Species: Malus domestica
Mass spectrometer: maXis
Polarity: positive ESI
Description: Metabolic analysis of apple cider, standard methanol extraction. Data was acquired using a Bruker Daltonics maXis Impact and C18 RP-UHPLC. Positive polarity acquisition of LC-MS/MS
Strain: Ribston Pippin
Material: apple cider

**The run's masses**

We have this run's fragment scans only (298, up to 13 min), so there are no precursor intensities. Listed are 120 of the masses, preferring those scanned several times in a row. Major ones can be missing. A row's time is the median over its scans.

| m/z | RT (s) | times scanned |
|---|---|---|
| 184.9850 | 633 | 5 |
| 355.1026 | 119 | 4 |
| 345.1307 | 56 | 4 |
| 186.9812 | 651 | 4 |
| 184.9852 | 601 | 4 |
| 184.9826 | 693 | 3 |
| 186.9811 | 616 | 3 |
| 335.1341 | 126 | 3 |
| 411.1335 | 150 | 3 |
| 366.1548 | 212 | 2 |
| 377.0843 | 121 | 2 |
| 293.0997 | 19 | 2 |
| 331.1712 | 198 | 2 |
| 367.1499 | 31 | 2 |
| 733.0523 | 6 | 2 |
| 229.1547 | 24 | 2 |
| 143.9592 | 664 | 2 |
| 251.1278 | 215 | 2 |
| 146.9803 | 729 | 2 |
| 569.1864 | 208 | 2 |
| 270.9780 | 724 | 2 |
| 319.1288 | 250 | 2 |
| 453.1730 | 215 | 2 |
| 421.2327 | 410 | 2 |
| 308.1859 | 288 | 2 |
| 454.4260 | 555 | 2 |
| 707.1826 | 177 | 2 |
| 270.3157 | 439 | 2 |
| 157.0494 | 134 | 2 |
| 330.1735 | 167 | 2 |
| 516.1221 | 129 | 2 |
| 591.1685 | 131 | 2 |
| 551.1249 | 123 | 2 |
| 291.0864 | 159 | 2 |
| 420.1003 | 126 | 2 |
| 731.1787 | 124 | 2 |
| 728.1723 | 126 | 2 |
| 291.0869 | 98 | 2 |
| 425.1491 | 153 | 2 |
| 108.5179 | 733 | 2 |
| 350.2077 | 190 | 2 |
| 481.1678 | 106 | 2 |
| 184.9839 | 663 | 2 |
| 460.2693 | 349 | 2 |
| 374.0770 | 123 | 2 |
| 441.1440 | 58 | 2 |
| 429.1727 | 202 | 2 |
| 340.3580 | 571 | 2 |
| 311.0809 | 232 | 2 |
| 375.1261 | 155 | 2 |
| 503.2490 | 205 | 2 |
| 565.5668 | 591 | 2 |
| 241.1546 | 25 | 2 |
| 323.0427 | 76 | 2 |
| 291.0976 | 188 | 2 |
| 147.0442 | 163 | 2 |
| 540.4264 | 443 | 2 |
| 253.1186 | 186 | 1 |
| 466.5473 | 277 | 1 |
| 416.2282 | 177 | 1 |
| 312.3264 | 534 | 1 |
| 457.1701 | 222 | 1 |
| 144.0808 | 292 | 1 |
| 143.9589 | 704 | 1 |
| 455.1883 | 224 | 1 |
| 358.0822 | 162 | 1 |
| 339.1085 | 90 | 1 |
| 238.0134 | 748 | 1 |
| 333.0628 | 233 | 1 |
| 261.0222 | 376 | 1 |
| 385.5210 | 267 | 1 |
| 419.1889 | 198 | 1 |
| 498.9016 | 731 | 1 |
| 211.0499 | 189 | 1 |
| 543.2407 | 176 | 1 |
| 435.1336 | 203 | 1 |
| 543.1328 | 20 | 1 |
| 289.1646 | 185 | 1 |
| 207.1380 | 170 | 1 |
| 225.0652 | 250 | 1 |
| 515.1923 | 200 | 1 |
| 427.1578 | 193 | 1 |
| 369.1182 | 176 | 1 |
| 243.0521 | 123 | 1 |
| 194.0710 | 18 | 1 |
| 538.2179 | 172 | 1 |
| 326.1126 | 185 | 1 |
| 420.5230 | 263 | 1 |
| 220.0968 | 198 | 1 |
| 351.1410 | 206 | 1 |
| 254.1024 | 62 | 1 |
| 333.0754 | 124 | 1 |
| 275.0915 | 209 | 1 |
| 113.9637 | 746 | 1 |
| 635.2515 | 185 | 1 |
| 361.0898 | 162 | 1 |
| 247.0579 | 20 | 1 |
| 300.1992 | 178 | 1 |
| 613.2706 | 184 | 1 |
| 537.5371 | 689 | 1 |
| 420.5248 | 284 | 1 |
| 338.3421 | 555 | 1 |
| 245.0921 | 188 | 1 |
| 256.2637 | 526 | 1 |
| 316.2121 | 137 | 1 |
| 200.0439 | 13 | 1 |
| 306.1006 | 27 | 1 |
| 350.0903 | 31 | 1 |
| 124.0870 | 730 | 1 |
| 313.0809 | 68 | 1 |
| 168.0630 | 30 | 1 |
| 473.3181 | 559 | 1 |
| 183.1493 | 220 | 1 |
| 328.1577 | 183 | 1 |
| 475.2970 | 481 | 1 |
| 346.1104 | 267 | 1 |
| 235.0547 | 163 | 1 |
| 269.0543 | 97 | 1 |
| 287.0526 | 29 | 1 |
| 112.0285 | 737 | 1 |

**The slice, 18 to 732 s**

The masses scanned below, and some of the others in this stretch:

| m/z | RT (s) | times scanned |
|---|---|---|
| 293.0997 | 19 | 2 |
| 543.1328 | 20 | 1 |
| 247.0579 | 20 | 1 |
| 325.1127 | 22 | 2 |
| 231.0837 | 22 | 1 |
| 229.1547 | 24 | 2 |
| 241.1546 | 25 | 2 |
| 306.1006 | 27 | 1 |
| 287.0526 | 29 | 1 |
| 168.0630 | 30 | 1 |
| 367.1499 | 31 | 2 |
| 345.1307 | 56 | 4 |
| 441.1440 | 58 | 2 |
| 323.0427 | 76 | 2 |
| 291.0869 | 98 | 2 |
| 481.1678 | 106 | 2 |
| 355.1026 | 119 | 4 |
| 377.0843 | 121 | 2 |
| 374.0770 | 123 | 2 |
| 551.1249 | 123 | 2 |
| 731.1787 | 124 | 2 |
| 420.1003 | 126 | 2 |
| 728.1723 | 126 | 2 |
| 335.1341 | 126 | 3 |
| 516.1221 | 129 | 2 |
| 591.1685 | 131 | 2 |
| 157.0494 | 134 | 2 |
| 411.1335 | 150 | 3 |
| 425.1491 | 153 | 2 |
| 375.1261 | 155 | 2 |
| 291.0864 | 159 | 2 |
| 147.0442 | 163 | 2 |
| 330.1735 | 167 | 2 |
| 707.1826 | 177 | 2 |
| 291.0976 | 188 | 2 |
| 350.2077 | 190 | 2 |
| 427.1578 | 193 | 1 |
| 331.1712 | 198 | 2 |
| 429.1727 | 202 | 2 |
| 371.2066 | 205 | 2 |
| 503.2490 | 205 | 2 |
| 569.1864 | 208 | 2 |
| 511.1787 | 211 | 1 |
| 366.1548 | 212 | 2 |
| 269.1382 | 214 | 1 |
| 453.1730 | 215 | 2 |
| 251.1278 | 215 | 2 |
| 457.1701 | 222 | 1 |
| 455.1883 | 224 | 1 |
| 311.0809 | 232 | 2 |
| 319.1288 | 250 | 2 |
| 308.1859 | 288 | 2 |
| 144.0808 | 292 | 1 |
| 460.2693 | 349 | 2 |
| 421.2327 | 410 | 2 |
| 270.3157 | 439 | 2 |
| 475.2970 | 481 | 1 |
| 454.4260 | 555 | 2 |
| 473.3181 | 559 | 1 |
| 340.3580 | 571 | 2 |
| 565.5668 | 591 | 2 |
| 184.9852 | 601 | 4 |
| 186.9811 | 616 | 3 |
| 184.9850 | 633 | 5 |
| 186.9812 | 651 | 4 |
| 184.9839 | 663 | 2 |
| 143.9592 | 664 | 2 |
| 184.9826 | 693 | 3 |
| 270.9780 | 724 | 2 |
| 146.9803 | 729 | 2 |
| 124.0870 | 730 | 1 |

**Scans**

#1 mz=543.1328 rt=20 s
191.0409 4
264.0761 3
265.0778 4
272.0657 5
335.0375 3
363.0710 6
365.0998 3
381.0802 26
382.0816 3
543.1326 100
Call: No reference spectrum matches. No confident formula. Precursor loses C6H10O5 to 381.0802.

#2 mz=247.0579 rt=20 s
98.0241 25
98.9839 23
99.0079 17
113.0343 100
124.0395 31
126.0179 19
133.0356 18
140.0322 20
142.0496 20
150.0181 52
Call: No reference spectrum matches. Tentative formulas, best first: C9H7N6O3+, score 0.22. Low-mass fragments fit 142.0496 C6H8NO3+, 126.0179 C5H4NO3+, 124.0395 C6H6NO2+, 113.0343 C4H5N2O2+, 99.0079 C4H3O3+, 98.0241 C4H4NO2+.

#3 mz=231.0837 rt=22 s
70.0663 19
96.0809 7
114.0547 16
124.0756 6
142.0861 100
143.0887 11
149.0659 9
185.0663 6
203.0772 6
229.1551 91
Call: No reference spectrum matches. No confident formula. Low-mass fragments fit 124.0756 C7H10NO+, 114.0547 C5H8NO2+, 96.0809 C6H10N+.

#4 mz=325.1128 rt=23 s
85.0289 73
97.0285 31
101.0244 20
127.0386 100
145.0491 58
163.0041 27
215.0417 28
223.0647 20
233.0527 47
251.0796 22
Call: Composition C12H21O10+; not identified further.

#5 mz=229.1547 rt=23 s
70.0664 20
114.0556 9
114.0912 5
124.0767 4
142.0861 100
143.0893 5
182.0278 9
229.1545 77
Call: Tentatively Tmap, CC(C(=O)N1CCCC1C(=O)[O-])[N+](C)(C)C (C11H21N2O3, [M]+).
Peak assignments:
- 229.1545 C11H21N2O3+ precursor
- 142.0861 C7H12NO2+ (C4H9NO lost)
- 124.0767 C7H10NO+
- 114.0912 C6H12NO+
- 114.0556 C5H8NO2+
Structure candidates for C11H20N2O3 [M]+, most likely first:
- Tmap, CC(C(=O)N1CCCC1C(=O)[O-])[N+](C)(C)C: 64%
- none of these: 36%

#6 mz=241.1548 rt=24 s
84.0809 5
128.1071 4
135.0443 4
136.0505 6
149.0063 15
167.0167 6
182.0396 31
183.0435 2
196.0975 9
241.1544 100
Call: Composition C12H21N2O3+; not identified further. A better scan would help confirm this.

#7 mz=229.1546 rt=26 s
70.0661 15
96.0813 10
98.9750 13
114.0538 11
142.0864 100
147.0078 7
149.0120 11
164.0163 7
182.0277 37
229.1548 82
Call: Tentatively Tmap, CC(C(=O)N1CCCC1C(=O)[O-])[N+](C)(C)C (C11H21N2O3, [M]+). A better scan would help confirm this.
Peak assignments:
- 229.1548 C11H21N2O3+ precursor
- 142.0864 C7H12NO2+ (C4H9NO lost)
- 96.0813 C6H10N+
Structure candidates for C11H20N2O3 [M]+, most likely first:
- Tmap, CC(C(=O)N1CCCC1C(=O)[O-])[N+](C)(C)C: 63%
- none of these: 37%

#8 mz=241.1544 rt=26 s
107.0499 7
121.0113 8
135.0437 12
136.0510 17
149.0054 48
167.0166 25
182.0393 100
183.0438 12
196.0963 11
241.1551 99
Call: Composition C12H21N2O3+; not identified further. A better scan would help confirm this. Much of the strong signal is not assigned to this ion.

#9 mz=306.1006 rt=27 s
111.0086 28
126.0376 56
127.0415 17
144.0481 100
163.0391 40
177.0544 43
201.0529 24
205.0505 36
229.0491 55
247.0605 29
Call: Ion C12H20NO6S+, likely [M+H]+ of C12H19NO6S; structure open. A better scan would help confirm this.
Peak assignments:
- 205.0505 C11H9O4+
- 177.0544 C10H9O3+
- 163.0391 C9H7O3+
- 144.0481 C6H10NOS+
- 126.0376 C6H8NS+
- 111.0086 C5H3O3+
Structure candidates for C12H19NO6S [M+H]+, most likely first:
- Cc1ncsc1CCOC1OC(CO)C(O)C(O)C1O (in silico): 16%
- none of these: 84%

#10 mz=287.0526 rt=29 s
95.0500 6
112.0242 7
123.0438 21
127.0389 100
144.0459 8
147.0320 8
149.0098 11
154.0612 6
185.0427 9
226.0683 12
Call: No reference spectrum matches. No confident formula. Low-mass fragments fit 154.0612 C6H8N3O2+, 127.0389 C6H7O3+.

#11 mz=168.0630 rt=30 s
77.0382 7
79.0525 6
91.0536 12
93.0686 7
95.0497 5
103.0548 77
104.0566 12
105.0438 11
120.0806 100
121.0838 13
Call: Composition C6H11NNaO3+; not identified further. This ion alone may not settle the call. Much of the strong signal is not assigned to this ion.

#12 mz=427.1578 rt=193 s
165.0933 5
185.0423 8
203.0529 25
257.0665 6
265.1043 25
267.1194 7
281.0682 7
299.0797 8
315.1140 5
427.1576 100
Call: Ion C18H28NaO10+, likely [M+Na]+ of C18H28O10; structure open.
Peak assignments:
- 427.1576 C18H28NaO10+ precursor
- 267.1194 C12H20NaO5+
- 265.1043 C12H18NaO5+
- 257.0665 C11H13O7+
- 203.0529 C6H12NaO6+
- 185.0423 C6H10NaO5+

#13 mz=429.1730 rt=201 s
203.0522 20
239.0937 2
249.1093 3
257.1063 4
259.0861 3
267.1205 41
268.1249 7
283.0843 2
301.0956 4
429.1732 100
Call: Ion C18H30NaO10+, likely [M+Na]+ of C18H30O10; structure open.
Peak assignments:
- 429.1732 C18H30NaO10+ precursor
- 267.1205 C12H20NaO5+
- 249.1093 C12H18NaO4+
- 203.0522 C6H12NaO6+
Structure candidates for C18H30O10 [M+Na]+, most likely first:
- CC(CC=CCC(C)C(CC(=O)O)OC1OC(CO)C(O)C(O)C1O)C(=O)O: 11%
- none of these: 89%

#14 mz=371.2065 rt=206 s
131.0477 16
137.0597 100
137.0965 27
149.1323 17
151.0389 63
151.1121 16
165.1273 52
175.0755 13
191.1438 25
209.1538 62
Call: Ion C19H31O7+, likely [M+H]+ of C19H30O7; structure open.
Peak assignments:
- 209.1538 C13H21O2+
- 191.1438 C13H19O+
- 175.0755 C11H11O2+
- 165.1273 C11H17O+
- 151.1121 C10H15O+
- 151.0389 C8H7O3+
- 149.1323 C11H17+
- 137.0965 C9H13O+
- 137.0597 C8H9O2+

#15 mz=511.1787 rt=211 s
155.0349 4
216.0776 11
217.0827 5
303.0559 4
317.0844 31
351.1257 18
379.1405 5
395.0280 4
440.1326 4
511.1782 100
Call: Ion C22H32NaO12+, likely [M+Na]+ of C22H32O12; structure open.
Peak assignments:
- 511.1782 C22H32NaO12+ precursor
- 379.1405 C19H23O8+
- 351.1257 C12H24NaO10+
- 317.0844 C11H18NaO9+
- 303.0559 C8H15O12+
- 216.0776 C13H12O3+•
- 155.0349 C7H7O4+

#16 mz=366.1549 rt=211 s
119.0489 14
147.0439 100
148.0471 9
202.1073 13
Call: Ion C18H24NO7+, likely [M+H]+ of C18H23NO7; structure open. Likely class: Cinnamic acids and derivatives.
Peak assignments:
- 202.1073 C9H16NO4+
- 147.0439 C9H7O2+
- 119.0489 C8H7O+
Structure candidates for C18H23NO7 [M+H]+, most likely first:
- CC(C)(COC(=O)C=Cc1ccc(O)cc1)C(O)C(=O)NCCC(=O)O (in silico): 13%
- none of these: 87%

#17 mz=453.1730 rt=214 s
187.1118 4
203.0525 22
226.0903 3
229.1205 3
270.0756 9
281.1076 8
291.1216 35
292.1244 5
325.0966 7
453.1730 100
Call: Ion C20H30NaO10+, likely [M+Na]+ of C20H30O10; structure open.
Peak assignments:
- 453.1730 C20H30NaO10+ precursor
- 229.1205 C13H18NaO2+
- 203.0525 C6H12NaO6+
- 187.1118 C13H15O+

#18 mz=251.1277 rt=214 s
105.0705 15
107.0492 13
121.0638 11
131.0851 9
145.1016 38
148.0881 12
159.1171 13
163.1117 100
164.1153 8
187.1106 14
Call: Ion C14H19O4+, likely [M+H]+ of C14H18O4; structure open.
Peak assignments:
- 163.1117 C11H15O+ (C3H4O3 lost)
- 159.1171 C12H15+ (C2H4O4 lost)
- 148.0881 C10H12O+•
- 145.1016 C11H13+
- 131.0851 C10H11+
- 121.0638 C8H9O+
- 107.0492 C7H7O+
- 105.0705 C8H9+

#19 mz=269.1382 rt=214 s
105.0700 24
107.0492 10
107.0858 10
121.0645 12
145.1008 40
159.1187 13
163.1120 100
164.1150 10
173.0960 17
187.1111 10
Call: Ion C14H21O5+, likely [M+H]+ of C14H20O5; structure open.
Peak assignments:
- 187.1111 C13H15O+
- 173.0960 C12H13O+
- 163.1120 C11H15O+
- 145.1008 C11H13+
- 121.0645 C8H9O+
- 107.0858 C8H11+
- 107.0492 C7H7O+
- 105.0700 C8H9+

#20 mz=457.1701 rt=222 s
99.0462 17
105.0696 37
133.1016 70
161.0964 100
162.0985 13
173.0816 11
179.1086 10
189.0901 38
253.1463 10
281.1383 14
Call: Composition C21H29O11+; not identified further.
Peak assignments:
- 281.1383 C15H21O5+
- 189.0901 C12H13O2+
- 173.0816 C8H13O4+
- 161.0964 C11H13O+
- 133.1016 C10H13+
- 105.0696 C8H9+

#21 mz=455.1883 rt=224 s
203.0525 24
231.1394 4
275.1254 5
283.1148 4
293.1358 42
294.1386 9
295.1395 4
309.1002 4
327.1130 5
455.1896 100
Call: Ion C20H32NaO10+, likely [M+Na]+ of C20H32O10; structure open.
Peak assignments:
- 455.1896 C20H32NaO10+ precursor
- 293.1358 C14H22NaO5+
- 283.1148 C12H20NaO6+
- 275.1254 C14H20NaO4+
- 203.0525 C6H12NaO6+

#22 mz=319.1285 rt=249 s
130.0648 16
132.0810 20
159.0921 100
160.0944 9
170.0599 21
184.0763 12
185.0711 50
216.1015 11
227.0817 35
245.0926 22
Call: Ion C16H19N2O5+, likely [M+H]+ of C16H18N2O5; structure open. Likely class: Carboxylic acids and derivatives.
Peak assignments:
- 245.0926 C13H13N2O3+ (C3H6O2 lost)
- 227.0817 C13H11N2O2+ (C3H8O3 lost)
- 216.1015 C13H14NO2+
- 185.0711 C11H9N2O+
- 184.0763 C12H10NO+
- 170.0599 C11H8NO+
- 159.0921 C10H11N2+
- 132.0810 C9H10N+
- 130.0648 C9H8N+
Structure candidates for C16H18N2O5 [M+H]+, most likely first:
- CCOC(=O)C(Cc1c[nH]c2ccccc12)NC(=O)CC(=O)O (in silico): 19%
- none of these: 81%

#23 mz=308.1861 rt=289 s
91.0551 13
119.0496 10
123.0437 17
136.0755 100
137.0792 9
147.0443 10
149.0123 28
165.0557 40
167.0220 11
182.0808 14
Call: Tyr-C8:0, C17H25NO4, [M+H]+, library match (level 2). SMILES Oc1ccc(CC(NC(=O)CCCCCCC)C(=O)O)cc1 Isomers are not excluded.
Peak assignments:
- 182.0808 C9H12NO3+ (*NC(Cc1ccc(O)cc1)C(=O)O)
- 147.0443 C9H7O2+
- 136.0755 C8H10NO+ tyrosine immonium
- 123.0437 C7H7O2+
- 119.0496 C8H7O+
- 91.0551 C7H7+ benzyl/tropylium

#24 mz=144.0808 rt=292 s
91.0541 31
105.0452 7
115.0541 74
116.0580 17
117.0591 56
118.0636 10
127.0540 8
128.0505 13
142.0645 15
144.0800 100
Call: Composition C10H10N+; not identified further.
Peak assignments:
- 144.0800 C10H10N+ precursor
- 127.0540 C10H7+ (NH3 lost)
- 115.0541 C9H7+ (CH3N lost)
- 91.0541 C7H7+ (C3H3N lost)

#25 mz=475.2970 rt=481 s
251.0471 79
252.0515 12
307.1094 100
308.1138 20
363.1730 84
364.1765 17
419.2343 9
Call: Ion C28H44O4P+, likely [M+H]+ of C28H43O4P; structure open. Likely class: Organic phosphoric acids and derivatives.
Peak assignments:
- 419.2343 C24H36O4P+ (C4H8 lost)
- 363.1730 C20H28O4P+
- 307.1094 C16H20O4P+
- 251.0471 C12H12O4P+

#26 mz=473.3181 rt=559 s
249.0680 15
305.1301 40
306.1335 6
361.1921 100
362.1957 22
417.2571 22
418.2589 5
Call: Ion C29H46O3P+, likely [M+H]+ of C29H45O3P; structure open. Likely class: Benzene and substituted derivatives.
Peak assignments:
- 417.2571 C25H38O3P+ (C4H8 lost)
- 361.1921 C21H30O3P+
- 305.1301 C17H22O3P+
- 249.0680 C13H14O3P+
Structure candidates for C29H45O3P [M+H]+, most likely first:
- CC(C)(C)c1ccc(OP(C)(=O)Oc2ccc(C(C)(C)C)cc2C(C)(C)C)c(C(C)(C)C)c1: 25%
- bis(2,4-ditert-butylphenyl) methyl phosphite, COP(Oc1ccc(C(C)(C)C)cc1C(C)(C)C)Oc1ccc(C(C)(C)C)cc1C(C)(C)C: 14%
- Cc1cc(C(C)(C)C)c(OP(O)Oc2ccc(C(C)(C)C)cc2C(C)(C)C)c(C(C)(C)C)c1: 11%
- none of these: 50%

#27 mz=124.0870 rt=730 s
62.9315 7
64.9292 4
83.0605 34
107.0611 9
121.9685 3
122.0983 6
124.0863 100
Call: Composition C6H10N3+; not identified further.
Peak assignments:
- 124.0863 C6H10N3+ precursor
- 107.0611 C6H7N2+ (NH3 lost)
- 83.0605 C4H7N2+ (C2H3N lost)

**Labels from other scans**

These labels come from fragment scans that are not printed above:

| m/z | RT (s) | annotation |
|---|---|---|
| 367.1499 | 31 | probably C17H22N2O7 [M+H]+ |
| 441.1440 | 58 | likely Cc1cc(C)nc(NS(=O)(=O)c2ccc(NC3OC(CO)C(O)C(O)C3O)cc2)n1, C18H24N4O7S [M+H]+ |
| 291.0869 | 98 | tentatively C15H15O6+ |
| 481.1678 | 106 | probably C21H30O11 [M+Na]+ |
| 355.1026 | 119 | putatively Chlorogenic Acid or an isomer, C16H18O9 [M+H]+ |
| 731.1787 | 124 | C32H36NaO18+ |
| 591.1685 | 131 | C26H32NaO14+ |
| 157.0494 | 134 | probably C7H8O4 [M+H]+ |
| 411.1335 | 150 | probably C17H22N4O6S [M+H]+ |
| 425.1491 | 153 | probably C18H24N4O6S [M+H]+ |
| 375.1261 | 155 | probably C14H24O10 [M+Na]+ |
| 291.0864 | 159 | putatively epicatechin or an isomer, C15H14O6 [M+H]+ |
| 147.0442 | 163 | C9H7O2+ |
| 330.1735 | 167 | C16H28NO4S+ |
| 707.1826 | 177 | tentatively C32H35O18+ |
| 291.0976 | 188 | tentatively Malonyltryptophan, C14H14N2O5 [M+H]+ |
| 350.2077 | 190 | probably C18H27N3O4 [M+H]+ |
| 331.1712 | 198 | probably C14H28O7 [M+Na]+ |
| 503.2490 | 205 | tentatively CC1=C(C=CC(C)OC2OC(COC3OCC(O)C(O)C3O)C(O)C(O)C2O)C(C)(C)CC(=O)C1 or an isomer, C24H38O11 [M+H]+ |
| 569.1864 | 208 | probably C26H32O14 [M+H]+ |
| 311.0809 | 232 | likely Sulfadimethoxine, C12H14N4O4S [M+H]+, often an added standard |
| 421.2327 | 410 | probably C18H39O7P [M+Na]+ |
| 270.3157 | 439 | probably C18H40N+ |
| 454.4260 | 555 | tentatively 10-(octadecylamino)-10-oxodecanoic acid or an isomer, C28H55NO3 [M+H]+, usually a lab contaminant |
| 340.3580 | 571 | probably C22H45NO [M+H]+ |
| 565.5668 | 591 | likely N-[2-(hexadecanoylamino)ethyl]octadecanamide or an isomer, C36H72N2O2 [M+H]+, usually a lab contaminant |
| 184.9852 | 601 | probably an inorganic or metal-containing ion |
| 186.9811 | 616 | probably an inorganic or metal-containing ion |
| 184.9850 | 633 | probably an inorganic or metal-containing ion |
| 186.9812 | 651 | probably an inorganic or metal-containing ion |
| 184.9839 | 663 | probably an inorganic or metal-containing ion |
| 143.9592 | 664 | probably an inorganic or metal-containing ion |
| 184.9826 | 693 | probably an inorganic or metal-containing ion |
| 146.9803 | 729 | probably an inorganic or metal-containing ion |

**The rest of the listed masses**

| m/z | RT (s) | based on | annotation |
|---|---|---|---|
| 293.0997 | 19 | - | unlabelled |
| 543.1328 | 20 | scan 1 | unlabelled |
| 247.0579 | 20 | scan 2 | unlabelled |
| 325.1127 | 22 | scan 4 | probably C12H21O10+ |
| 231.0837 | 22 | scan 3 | unlabelled |
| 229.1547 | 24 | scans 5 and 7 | tentatively Tmap, C11H21N2O3 [M]+ |
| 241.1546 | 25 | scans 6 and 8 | probably C12H21N2O3+ |
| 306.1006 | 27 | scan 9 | probably C12H19NO6S [M+H]+ |
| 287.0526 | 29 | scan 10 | unlabelled |
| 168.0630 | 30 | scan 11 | probably C6H11NNaO3+ (the spectrum may be mixed) |
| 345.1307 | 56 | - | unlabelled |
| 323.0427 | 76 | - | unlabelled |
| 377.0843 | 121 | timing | probably [M+Na]+ of the molecule that gives 355.1026 (putatively Chlorogenic Acid or an isomer) |
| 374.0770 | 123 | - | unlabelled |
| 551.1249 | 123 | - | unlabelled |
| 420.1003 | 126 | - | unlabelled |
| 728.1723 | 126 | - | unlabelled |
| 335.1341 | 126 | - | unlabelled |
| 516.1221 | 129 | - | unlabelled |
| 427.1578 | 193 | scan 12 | probably C18H28O10 [M+Na]+ |
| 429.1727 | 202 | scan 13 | probably C18H30O10 [M+Na]+ |
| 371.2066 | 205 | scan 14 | probably C19H30O7 [M+H]+ |
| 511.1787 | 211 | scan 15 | probably C22H32O12 [M+Na]+ |
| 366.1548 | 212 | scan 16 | probably C18H23NO7 [M+H]+ |
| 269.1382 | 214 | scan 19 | probably C14H20O5 [M+H]+ |
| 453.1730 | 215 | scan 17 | probably C20H30O10 [M+Na]+ |
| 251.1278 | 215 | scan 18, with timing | probably [M+H-H2O]+ of the molecule that gives 269.1382 (C14H20O5) |
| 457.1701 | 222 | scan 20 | C21H29O11+ |
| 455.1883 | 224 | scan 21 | probably C20H32O10 [M+Na]+ |
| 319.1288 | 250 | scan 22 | probably C16H18N2O5 [M+H]+ |
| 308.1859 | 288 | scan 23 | putatively Tyr-C8:0, C17H25NO4 [M+H]+ |
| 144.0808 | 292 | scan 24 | C10H10N+ |
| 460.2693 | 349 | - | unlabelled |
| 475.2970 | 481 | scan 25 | probably C28H43O4P [M+H]+ |
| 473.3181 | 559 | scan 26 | probably C29H45O3P [M+H]+ |
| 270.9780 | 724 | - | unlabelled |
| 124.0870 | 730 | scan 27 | C6H10N3+ |

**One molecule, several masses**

- At 119 s, 2 masses probably come from one molecule, putatively Chlorogenic Acid or an isomer (C16H18O9): 355.1026 [M+H]+ and 377.0843 [M+Na]+.
- At 214 s, 2 masses probably come from one molecule, C14H20O5: 269.1382 [M+H]+ and 251.1278 [M+H-H2O]+.